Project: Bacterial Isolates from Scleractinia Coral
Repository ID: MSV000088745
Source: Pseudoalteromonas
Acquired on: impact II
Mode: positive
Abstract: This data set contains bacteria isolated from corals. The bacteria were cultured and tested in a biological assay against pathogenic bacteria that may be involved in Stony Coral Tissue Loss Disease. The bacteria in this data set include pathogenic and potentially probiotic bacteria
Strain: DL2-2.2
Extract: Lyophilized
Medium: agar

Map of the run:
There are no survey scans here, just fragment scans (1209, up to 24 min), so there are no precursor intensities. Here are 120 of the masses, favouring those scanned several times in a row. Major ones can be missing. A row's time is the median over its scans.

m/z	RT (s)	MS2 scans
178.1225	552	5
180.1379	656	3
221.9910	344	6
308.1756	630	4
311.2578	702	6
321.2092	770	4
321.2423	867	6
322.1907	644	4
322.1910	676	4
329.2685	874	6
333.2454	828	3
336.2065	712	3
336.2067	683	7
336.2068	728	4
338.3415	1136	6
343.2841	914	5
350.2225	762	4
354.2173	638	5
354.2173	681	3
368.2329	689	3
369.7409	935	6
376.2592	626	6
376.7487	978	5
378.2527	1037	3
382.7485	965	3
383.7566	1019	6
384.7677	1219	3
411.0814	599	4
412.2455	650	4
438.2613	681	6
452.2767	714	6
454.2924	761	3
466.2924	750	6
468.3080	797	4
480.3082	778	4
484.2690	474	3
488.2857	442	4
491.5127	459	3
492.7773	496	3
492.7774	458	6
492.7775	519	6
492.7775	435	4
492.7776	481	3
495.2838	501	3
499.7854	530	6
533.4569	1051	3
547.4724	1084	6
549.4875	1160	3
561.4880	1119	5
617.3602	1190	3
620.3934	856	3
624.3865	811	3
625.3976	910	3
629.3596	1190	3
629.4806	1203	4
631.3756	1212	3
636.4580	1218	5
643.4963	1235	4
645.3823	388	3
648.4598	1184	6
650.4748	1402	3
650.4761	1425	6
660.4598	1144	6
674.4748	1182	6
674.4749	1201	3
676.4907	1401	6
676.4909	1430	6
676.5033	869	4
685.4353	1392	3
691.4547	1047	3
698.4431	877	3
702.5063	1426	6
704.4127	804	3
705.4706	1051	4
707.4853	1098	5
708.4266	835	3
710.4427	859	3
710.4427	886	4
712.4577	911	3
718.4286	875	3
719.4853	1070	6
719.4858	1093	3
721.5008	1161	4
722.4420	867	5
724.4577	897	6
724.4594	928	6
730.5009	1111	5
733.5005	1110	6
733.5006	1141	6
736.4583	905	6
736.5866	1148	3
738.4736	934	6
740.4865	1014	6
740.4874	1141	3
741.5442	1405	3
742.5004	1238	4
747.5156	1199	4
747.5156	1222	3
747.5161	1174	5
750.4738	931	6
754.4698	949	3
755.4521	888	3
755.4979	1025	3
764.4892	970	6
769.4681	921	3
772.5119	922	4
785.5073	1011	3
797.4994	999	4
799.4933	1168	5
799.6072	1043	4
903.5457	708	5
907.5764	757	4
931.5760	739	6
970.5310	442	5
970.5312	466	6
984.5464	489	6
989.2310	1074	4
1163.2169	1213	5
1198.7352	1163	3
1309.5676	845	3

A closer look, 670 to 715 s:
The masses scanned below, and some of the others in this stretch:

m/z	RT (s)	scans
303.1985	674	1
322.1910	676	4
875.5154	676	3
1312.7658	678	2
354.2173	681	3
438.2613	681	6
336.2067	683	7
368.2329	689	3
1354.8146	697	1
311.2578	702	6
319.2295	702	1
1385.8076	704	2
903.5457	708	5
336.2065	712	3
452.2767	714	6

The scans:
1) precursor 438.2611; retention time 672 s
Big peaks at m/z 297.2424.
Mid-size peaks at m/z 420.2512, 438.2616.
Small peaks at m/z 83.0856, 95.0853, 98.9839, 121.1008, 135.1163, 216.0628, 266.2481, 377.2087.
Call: Lipid: LPE 15:1 (C20H40NO7P, [M+H]+).
Annotated peaks:
  83.0856: C6H11+
  121.1008: C9H13+
  216.0628: C5H15NO6P+
  266.2481: C17H32NO+
  297.2424: C18H33O3+
  377.2087: C18H34O6P+ (loss of C2H7NO)
  420.2512: C20H39NO6P+ (loss of H2O)
  438.2616: C20H41NO7P+ (precursor)

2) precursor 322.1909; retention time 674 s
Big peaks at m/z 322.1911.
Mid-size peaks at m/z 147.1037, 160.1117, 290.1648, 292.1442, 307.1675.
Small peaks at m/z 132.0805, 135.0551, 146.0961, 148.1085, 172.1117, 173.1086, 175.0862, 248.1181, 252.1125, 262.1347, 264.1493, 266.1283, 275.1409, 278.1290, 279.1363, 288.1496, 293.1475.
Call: Cycloprodigiosin, C20H23N3O, [M+H]+, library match (level 2). SMILES COC1=CC(c2ccc[nH]2)=NC1=Cc1[nH]c(C)c2c1C(C)CCC2. Compound class: Pyrroles.
Annotated peaks:
  132.0805: C9H10N+
  135.0551: C7H7N2O+
  146.0961: C10H12N+
  147.1037: C10H13N+•
  160.1117: C11H14N+
  172.1117: C12H14N+
  175.0862: C10H11N2O+ from *C=C1N=C(c2ccc[nH]2)C=C1OC
  248.1181: C16H14N3+ (loss of C4H10O)
  252.1125: C15H14N3O+ (loss of C5H10)
  264.1493: C17H18N3+ (loss of C3H6O)
  266.1283: C16H16N3O+ (loss of C4H8)
  275.1409: C18H17N3+•
  278.1290: C17H16N3O+ (loss of C3H8)
  288.1496: C19H18N3+
  290.1648: C19H20N3+ (loss of CH4O)
  292.1442: C18H18N3O+ (loss of C2H6)
  307.1675: C19H21N3O+•
  322.1911: C20H24N3O+ (precursor)

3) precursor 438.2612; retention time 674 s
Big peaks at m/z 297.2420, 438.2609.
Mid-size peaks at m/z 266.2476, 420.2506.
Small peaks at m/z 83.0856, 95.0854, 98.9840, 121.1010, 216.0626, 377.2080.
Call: LPE 15:1, C20H40NO7P, [M+H]+; lysophosphatidylethanolamine by its class-specific fragments. Double-bond position and branching are not determined.
Annotated peaks:
  83.0856: C6H11+
  121.1010: C9H13+
  216.0626: C5H15NO6P+
  266.2476: C17H32NO+
  297.2420: C18H33O3+
  377.2080: C18H34O6P+ (loss of C2H7NO)
  420.2506: C20H39NO6P+ (loss of H2O)
  438.2609: C20H41NO7P+ (precursor)

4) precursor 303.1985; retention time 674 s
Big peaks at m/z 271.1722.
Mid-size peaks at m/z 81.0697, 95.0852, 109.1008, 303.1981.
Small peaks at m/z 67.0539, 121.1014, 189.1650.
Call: Neutral losses: CH4O to 271.1722. Ranked ion formulas (unconfirmed): C16H31O3S+, score 0.63. Assuming C16H31O3S+: assigned product ions: 271.1722 C15H27O2S+, 121.1014 C9H13+, 109.1008 C8H13+, 95.0852 C7H11+, 81.0697 C6H9+, 67.0539 C5H7+.

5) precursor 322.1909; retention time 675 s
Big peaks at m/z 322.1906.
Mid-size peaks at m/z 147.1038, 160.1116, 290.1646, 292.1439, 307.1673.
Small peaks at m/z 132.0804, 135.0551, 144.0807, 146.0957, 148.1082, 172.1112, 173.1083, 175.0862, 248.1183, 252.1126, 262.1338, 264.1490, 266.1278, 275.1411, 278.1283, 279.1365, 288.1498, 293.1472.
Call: Neutral formula C20H23N3O ([M+H]+); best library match Cycloprodigiosin, SMILES COC1=CC(c2ccc[nH]2)=NC1=Cc1[nH]c(C)c2c1C(C)CCC2. Isomers are not excluded. Class: Organoheterocyclic compounds / Pyrroles.
Annotated peaks:
  132.0804: C9H10N+
  135.0551: C7H7N2O+
  144.0807: C10H10N+
  146.0957: C10H12N+
  147.1038: C10H13N+•
  160.1116: C11H14N+
  172.1112: C12H14N+
  175.0862: C10H11N2O+ from *C=C1N=C(c2ccc[nH]2)C=C1OC
  248.1183: C16H14N3+ (loss of C4H10O)
  252.1126: C15H14N3O+ (loss of C5H10)
  262.1338: C17H16N3+ (loss of C3H8O)
  264.1490: C17H18N3+ (loss of C3H6O)
  266.1278: C16H16N3O+ (loss of C4H8)
  275.1411: C18H17N3+•
  278.1283: C17H16N3O+ (loss of C3H8)
  288.1498: C19H18N3+
  290.1646: C19H20N3+ (loss of CH4O)
  292.1439: C18H18N3O+ (loss of C2H6)
  307.1673: C19H21N3O+•
  322.1906: C20H24N3O+ (precursor)

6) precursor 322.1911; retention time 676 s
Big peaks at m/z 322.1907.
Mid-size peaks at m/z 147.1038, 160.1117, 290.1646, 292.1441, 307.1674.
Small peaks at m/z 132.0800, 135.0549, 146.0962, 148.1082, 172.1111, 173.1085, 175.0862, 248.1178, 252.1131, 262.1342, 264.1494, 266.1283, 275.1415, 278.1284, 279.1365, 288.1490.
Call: Cycloprodigiosin, C20H23N3O, [M+H]+, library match (level 2). SMILES COC1=CC(c2ccc[nH]2)=NC1=Cc1[nH]c(C)c2c1C(C)CCC2 Regioisomers cannot be ruled out by MS2. Compound class: Pyrroles.
Annotated peaks:
  132.0800: C9H10N+
  135.0549: C7H7N2O+
  146.0962: C10H12N+
  147.1038: C10H13N+•
  160.1117: C11H14N+
  172.1111: C12H14N+
  175.0862: C10H11N2O+ from *C=C1N=C(c2ccc[nH]2)C=C1OC
  248.1178: C16H14N3+ (loss of C4H10O)
  252.1131: C15H14N3O+ (loss of C5H10)
  262.1342: C17H16N3+ (loss of C3H8O)
  264.1494: C17H18N3+ (loss of C3H6O)
  266.1283: C16H16N3O+ (loss of C4H8)
  275.1415: C18H17N3+•
  278.1284: C17H16N3O+ (loss of C3H8)
  288.1490: C19H18N3+
  290.1646: C19H20N3+ (loss of CH4O)
  292.1441: C18H18N3O+ (loss of C2H6)
  307.1674: C19H21N3O+•
  322.1907: C20H24N3O+ (precursor)

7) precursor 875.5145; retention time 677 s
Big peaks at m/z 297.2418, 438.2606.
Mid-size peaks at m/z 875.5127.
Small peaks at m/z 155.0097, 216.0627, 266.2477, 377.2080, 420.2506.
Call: Tentative composition C40H81N2O14P2+. Likely class: Glycerophospholipids.
Annotated peaks:
  266.2477: C17H32NO+
  297.2418: C18H33O3+
  420.2506: C20H39NO6P+
  438.2606: C20H41NO7P+
  875.5127: C40H81N2O14P2+ (precursor)

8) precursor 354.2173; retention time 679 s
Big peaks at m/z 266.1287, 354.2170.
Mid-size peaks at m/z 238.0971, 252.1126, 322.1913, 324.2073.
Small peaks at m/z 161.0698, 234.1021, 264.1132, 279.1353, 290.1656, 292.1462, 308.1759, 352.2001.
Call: Ion C21H28N3O2+, likely [M+H]+ of C21H27N3O2; structure open.
Annotated peaks:
  238.0971: C14H12N3O+
  252.1126: C15H14N3O+
  266.1287: C16H16N3O+ (loss of C5H12O)
  308.1759: C19H22N3O+ (loss of C2H6O)
  322.1913: C20H24N3O+ (loss of CH4O)
  324.2073: C20H26N3O+ (loss of CH2O)
  354.2170: C21H28N3O2+ (precursor)

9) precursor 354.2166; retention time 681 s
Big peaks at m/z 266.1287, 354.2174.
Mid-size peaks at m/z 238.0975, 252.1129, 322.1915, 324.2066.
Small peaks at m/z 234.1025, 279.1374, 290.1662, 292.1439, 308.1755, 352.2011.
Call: Ion C21H28N3O2+, likely [M+H]+ of C21H27N3O2; structure open.
Annotated peaks:
  238.0975: C14H12N3O+
  252.1129: C15H14N3O+
  266.1287: C16H16N3O+ (loss of C5H12O)
  279.1374: C19H19O2+ (loss of C2H9N3)
  292.1439: C18H18N3O+
  308.1755: C19H22N3O+ (loss of C2H6O)
  322.1915: C20H24N3O+ (loss of CH4O)
  324.2066: C20H26N3O+ (loss of CH2O)
  354.2174: C21H28N3O2+ (precursor)

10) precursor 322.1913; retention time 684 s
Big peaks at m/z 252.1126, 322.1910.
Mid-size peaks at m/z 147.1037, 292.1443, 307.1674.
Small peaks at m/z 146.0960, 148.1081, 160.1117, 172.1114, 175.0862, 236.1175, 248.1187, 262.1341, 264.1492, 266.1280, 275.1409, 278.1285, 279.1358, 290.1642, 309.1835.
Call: Formula C20H23N3O, ion [M+H]+. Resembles Cycloprodigiosin (COC1=CC(c2ccc[nH]2)=NC1=Cc1[nH]c(C)c2c1C(C)CCC2) but not peak for peak; possibly an isomer. Class: Pyrroles.
Annotated peaks:
  146.0960: C10H12N+
  147.1037: C10H13N+•
  160.1117: C11H14N+
  172.1114: C12H14N+
  175.0862: C10H11N2O+
  248.1187: C16H14N3+ (loss of C4H10O)
  252.1126: C15H14N3O+ (loss of C5H10)
  262.1341: C17H16N3+ (loss of C3H8O)
  264.1492: C17H18N3+ (loss of C3H6O)
  266.1280: C16H16N3O+ (loss of C4H8)
  278.1285: C17H16N3O+ (loss of C3H8)
  290.1642: C19H20N3+ (loss of CH4O)
  292.1443: C18H18N3O+ (loss of C2H6)
  307.1674: C19H21N3O+•
  322.1910: C20H24N3O+ (precursor)

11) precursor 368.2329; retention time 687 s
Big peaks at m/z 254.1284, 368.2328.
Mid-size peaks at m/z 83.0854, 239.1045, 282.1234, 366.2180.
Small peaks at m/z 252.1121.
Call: Ion C22H30N3O2+, likely [M+H]+ of C22H29N3O2; structure open.
Annotated peaks:
  83.0854: C6H11+
  239.1045: C14H13N3O+•
  252.1121: C15H14N3O+
  254.1284: C15H16N3O+
  282.1234: C16H16N3O2+ (loss of C6H14)
  368.2328: C22H30N3O2+ (precursor)

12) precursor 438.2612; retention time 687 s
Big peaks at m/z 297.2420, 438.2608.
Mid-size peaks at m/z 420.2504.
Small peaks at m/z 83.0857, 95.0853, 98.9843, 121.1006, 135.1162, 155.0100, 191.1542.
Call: Lipid: LPE 15:1 (C20H40NO7P, [M+H]+). Double-bond position and branching are not determined.
Annotated peaks:
  83.0857: C6H11+
  95.0853: C7H11+
  98.9843: H4O4P+
  121.1006: C9H13+
  135.1162: C10H15+
  155.0100: C3H8O5P+
  297.2420: C18H33O3+
  420.2504: C20H39NO6P+ (loss of H2O)
  438.2608: C20H41NO7P+ (precursor)

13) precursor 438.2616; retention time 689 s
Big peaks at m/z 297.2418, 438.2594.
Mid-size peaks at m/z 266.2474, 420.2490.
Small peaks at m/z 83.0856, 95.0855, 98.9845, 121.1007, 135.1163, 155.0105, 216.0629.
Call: lysophosphatidylethanolamine; LPE 15:1; C20H40NO7P; [M+H]+.
Annotated peaks:
  83.0856: C6H11+
  95.0855: C7H11+
  98.9845: H4O4P+
  121.1007: C9H13+
  155.0105: C3H8O5P+
  216.0629: C5H15NO6P+
  266.2474: C17H32NO+
  297.2418: C18H33O3+
  420.2490: C20H39NO6P+ (loss of H2O)
  438.2594: C20H41NO7P+ (precursor)

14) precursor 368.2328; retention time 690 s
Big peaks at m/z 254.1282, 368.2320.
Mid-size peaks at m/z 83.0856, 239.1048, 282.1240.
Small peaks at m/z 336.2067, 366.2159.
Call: Ion C22H30N3O2+, likely [M+H]+ of C22H29N3O2; structure open.
Annotated peaks:
  83.0856: C6H11+
  239.1048: C14H13N3O+•
  254.1282: C15H16N3O+
  282.1240: C16H16N3O2+ (loss of C6H14)
  336.2067: C21H26N3O+ (loss of CH4O)
  368.2320: C22H30N3O2+ (precursor)

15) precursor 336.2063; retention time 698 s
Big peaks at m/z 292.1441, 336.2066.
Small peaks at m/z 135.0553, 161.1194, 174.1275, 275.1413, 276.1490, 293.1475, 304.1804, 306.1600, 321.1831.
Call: [M+H]+ of C21H25N3O; a weak lead is CCc1[nH]c(C=C2N=C(c3ccc[nH]3)C=C2OC)c2c1CCCC2C or something close to it. Likely class: Pyrroles.
Annotated peaks:
  135.0553: C7H7N2O+
  161.1194: C11H15N+•
  174.1275: C12H16N+
  276.1490: C18H18N3+ (loss of C3H8O)
  292.1441: C18H18N3O+ (loss of C3H8)
  304.1804: C20H22N3+ (loss of CH4O)
  306.1600: C19H20N3O+ (loss of C2H6)
  321.1831: C20H23N3O+•
  336.2066: C21H26N3O+ (precursor)
Ranked candidates for C21H25N3O [M+H]+:
  CCc1[nH]c(C=C2N=C(c3ccc[nH]3)C=C2OC)c2c1CCCC2C: 0.17
  CCC1CCCc2c(C)[nH]c(C=c3[nH]c(=C4C=CC=N4)cc3OC)c21 (in silico): 0.12
  something else: 0.71

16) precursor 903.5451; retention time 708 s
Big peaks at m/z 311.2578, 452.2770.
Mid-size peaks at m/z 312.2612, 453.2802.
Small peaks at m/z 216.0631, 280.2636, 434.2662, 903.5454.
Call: Tentative composition C42H85N2O14P2+. Likely class: Glycerophospholipids.
Annotated peaks:
  280.2636: C18H34NO+
  311.2578: C19H35O3+
  434.2662: C21H41NO6P+
  452.2770: C21H43NO7P+
  903.5454: C42H85N2O14P2+ (precursor)

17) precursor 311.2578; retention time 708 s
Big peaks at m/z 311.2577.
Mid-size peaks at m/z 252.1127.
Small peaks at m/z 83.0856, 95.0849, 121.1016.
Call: Tentative composition C19H35O3+. Possibly formed in the source.

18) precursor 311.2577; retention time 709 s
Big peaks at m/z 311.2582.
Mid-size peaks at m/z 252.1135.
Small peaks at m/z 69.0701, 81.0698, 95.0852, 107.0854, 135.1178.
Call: Composition C19H35O3+; not identified further. Possibly formed in the source.

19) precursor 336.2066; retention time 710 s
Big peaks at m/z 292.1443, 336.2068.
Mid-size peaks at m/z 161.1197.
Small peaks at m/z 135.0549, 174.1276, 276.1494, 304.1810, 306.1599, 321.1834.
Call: [M+H]+ of C21H25N3O; a weak lead is CCc1[nH]c(C=C2N=C(c3ccc[nH]3)C=C2OC)c2c1CCCC2C or something close to it. Likely class: Pyrroles.
Annotated peaks:
  135.0549: C7H7N2O+
  161.1197: C11H15N+•
  174.1276: C12H16N+
  276.1494: C18H18N3+ (loss of C3H8O)
  292.1443: C18H18N3O+ (loss of C3H8)
  304.1810: C20H22N3+ (loss of CH4O)
  306.1599: C19H20N3O+ (loss of C2H6)
  321.1834: C20H23N3O+•
  336.2068: C21H26N3O+ (precursor)
Ranked candidates for C21H25N3O [M+H]+:
  CCc1[nH]c(C=C2N=C(c3ccc[nH]3)C=C2OC)c2c1CCCC2C: 0.17
  CCC1CCCc2c(C)[nH]c(C=c3[nH]c(=C4C=CC=N4)cc3OC)c21 (in silico): 0.12
  something else: 0.71

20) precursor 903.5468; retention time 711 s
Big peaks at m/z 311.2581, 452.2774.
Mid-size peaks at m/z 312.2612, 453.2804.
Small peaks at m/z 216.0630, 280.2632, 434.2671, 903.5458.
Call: Tentative composition C42H85N2O14P2+. Likely class: Glycerophospholipids.
Annotated peaks:
  280.2632: C18H34NO+
  311.2581: C19H35O3+
  903.5458: C42H85N2O14P2+ (precursor)

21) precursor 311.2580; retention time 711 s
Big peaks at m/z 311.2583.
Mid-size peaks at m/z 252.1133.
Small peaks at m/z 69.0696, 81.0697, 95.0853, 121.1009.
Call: Composition C19H35O3+; not identified further.

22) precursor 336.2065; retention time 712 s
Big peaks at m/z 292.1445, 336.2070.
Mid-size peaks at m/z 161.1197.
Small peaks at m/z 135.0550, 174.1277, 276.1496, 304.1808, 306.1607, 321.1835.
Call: [M+H]+ of C21H25N3O; a weak lead is CCc1[nH]c(C=C2N=C(c3ccc[nH]3)C=C2OC)c2c1CCCC2C or something close to it. Likely class: Pyrroles.
Annotated peaks:
  161.1197: C11H15N+•
  174.1277: C12H16N+
  276.1496: C18H18N3+ (loss of C3H8O)
  292.1445: C18H18N3O+ (loss of C3H8)
  304.1808: C20H22N3+ (loss of CH4O)
  306.1607: C19H20N3O+ (loss of C2H6)
  321.1835: C20H23N3O+•
  336.2070: C21H26N3O+ (precursor)
Ranked candidates for C21H25N3O [M+H]+:
  CCc1[nH]c(C=C2N=C(c3ccc[nH]3)C=C2OC)c2c1CCCC2C: 0.17
  CCC1CCCc2c(C)[nH]c(C=c3[nH]c(=C4C=CC=N4)cc3OC)c21 (in silico): 0.12
  something else: 0.71

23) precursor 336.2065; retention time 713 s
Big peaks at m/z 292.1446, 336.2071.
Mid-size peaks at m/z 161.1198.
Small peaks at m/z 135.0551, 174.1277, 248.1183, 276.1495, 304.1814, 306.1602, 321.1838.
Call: [M+H]+ of C21H25N3O; a weak lead is CCc1[nH]c(C=C2N=C(c3ccc[nH]3)C=C2OC)c2c1CCCC2C or something close to it. Likely class: Pyrroles.
Annotated peaks:
  135.0551: C7H7N2O+
  161.1198: C11H15N+•
  174.1277: C12H16N+
  276.1495: C18H18N3+ (loss of C3H8O)
  292.1446: C18H18N3O+ (loss of C3H8)
  304.1814: C20H22N3+ (loss of CH4O)
  306.1602: C19H20N3O+ (loss of C2H6)
  321.1838: C20H23N3O+•
  336.2071: C21H26N3O+ (precursor)
Ranked candidates for C21H25N3O [M+H]+:
  CCc1[nH]c(C=C2N=C(c3ccc[nH]3)C=C2OC)c2c1CCCC2C: 0.17
  CCC1CCCc2c(C)[nH]c(C=c3[nH]c(=C4C=CC=N4)cc3OC)c21 (in silico): 0.12
  something else: 0.71

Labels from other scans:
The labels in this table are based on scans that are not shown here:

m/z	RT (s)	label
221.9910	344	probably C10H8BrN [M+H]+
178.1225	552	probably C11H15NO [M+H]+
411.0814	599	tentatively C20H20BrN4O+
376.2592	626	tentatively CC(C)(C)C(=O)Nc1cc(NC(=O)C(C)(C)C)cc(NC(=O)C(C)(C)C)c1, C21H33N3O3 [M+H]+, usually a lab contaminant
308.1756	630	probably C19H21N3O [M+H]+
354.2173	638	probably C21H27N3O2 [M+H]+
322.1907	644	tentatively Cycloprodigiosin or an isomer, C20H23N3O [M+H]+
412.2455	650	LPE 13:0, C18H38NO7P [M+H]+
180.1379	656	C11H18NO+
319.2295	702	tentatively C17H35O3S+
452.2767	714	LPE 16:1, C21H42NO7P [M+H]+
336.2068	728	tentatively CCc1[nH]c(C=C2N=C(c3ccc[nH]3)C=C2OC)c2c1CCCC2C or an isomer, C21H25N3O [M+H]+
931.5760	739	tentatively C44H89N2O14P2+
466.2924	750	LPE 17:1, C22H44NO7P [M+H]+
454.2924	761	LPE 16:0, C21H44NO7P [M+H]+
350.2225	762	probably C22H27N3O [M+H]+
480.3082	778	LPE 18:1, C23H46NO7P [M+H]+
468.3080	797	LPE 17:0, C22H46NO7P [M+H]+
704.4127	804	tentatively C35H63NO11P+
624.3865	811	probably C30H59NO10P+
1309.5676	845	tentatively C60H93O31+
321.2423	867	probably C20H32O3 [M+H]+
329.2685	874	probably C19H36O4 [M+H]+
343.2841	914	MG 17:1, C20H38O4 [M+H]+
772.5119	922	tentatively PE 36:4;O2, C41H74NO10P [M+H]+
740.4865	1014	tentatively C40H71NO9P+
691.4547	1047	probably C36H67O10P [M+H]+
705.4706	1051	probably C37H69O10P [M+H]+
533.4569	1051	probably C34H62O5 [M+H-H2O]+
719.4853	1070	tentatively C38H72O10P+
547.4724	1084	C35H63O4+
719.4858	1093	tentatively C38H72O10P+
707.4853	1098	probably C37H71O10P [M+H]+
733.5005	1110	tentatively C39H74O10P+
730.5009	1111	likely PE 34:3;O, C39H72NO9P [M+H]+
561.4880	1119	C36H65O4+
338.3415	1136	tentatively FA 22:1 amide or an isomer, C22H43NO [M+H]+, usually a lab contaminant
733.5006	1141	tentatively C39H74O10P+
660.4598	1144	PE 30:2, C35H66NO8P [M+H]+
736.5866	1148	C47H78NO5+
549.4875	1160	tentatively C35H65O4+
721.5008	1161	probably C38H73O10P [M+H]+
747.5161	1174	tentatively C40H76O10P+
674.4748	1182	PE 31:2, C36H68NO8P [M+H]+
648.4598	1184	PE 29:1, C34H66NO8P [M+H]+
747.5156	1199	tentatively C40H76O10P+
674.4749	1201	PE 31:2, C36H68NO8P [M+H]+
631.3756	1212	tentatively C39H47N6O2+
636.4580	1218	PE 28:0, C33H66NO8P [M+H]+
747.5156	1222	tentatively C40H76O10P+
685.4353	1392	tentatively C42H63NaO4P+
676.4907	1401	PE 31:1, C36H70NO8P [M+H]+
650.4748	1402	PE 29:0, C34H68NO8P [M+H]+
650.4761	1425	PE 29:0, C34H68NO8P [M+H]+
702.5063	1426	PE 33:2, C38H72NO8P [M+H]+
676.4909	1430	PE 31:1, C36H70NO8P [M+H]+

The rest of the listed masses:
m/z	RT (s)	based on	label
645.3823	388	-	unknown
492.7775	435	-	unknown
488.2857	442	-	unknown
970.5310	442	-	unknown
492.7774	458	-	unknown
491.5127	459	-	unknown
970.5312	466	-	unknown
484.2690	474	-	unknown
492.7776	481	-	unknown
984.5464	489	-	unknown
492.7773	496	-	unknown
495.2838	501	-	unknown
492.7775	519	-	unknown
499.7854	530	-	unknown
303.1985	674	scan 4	unknown
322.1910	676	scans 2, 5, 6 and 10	putatively Cycloprodigiosin, C20H23N3O [M+H]+
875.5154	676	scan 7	tentatively C40H81N2O14P2+
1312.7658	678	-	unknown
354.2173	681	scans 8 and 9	probably C21H27N3O2 [M+H]+
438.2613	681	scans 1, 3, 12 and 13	LPE 15:1, C20H40NO7P [M+H]+
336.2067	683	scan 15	tentatively CCc1[nH]c(C=C2N=C(c3ccc[nH]3)C=C2OC)c2c1CCCC2C or an isomer, C21H25N3O [M+H]+
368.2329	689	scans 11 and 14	probably C22H29N3O2 [M+H]+
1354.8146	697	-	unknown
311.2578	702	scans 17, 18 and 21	tentatively C19H35O3+
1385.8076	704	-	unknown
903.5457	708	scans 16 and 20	tentatively C42H85N2O14P2+
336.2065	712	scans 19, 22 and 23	tentatively CCc1[nH]c(C=C2N=C(c3ccc[nH]3)C=C2OC)c2c1CCCC2C or an isomer, C21H25N3O [M+H]+
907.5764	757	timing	probably [2M+H]+ of the molecule that gives 454.2924 (LPE 16:0)
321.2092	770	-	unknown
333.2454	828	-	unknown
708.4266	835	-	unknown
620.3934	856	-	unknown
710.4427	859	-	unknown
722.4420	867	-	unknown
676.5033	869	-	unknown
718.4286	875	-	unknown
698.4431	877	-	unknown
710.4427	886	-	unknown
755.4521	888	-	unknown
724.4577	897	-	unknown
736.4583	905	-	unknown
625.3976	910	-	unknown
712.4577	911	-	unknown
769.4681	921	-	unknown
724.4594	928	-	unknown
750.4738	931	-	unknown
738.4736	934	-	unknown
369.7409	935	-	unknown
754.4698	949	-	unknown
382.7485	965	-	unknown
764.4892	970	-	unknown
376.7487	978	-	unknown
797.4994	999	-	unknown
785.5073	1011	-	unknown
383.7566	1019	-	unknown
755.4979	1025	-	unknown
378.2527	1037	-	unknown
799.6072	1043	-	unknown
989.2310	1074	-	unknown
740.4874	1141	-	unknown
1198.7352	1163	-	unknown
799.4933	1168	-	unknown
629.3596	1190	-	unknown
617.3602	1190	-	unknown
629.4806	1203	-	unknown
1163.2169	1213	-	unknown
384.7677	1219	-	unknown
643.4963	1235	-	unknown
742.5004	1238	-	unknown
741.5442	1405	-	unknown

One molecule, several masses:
- At 761 s, 2 masses probably come from one molecule, LPE 16:0 (C21H44NO7P): 454.2924 [M+H]+ and 907.5764 [2M+H]+.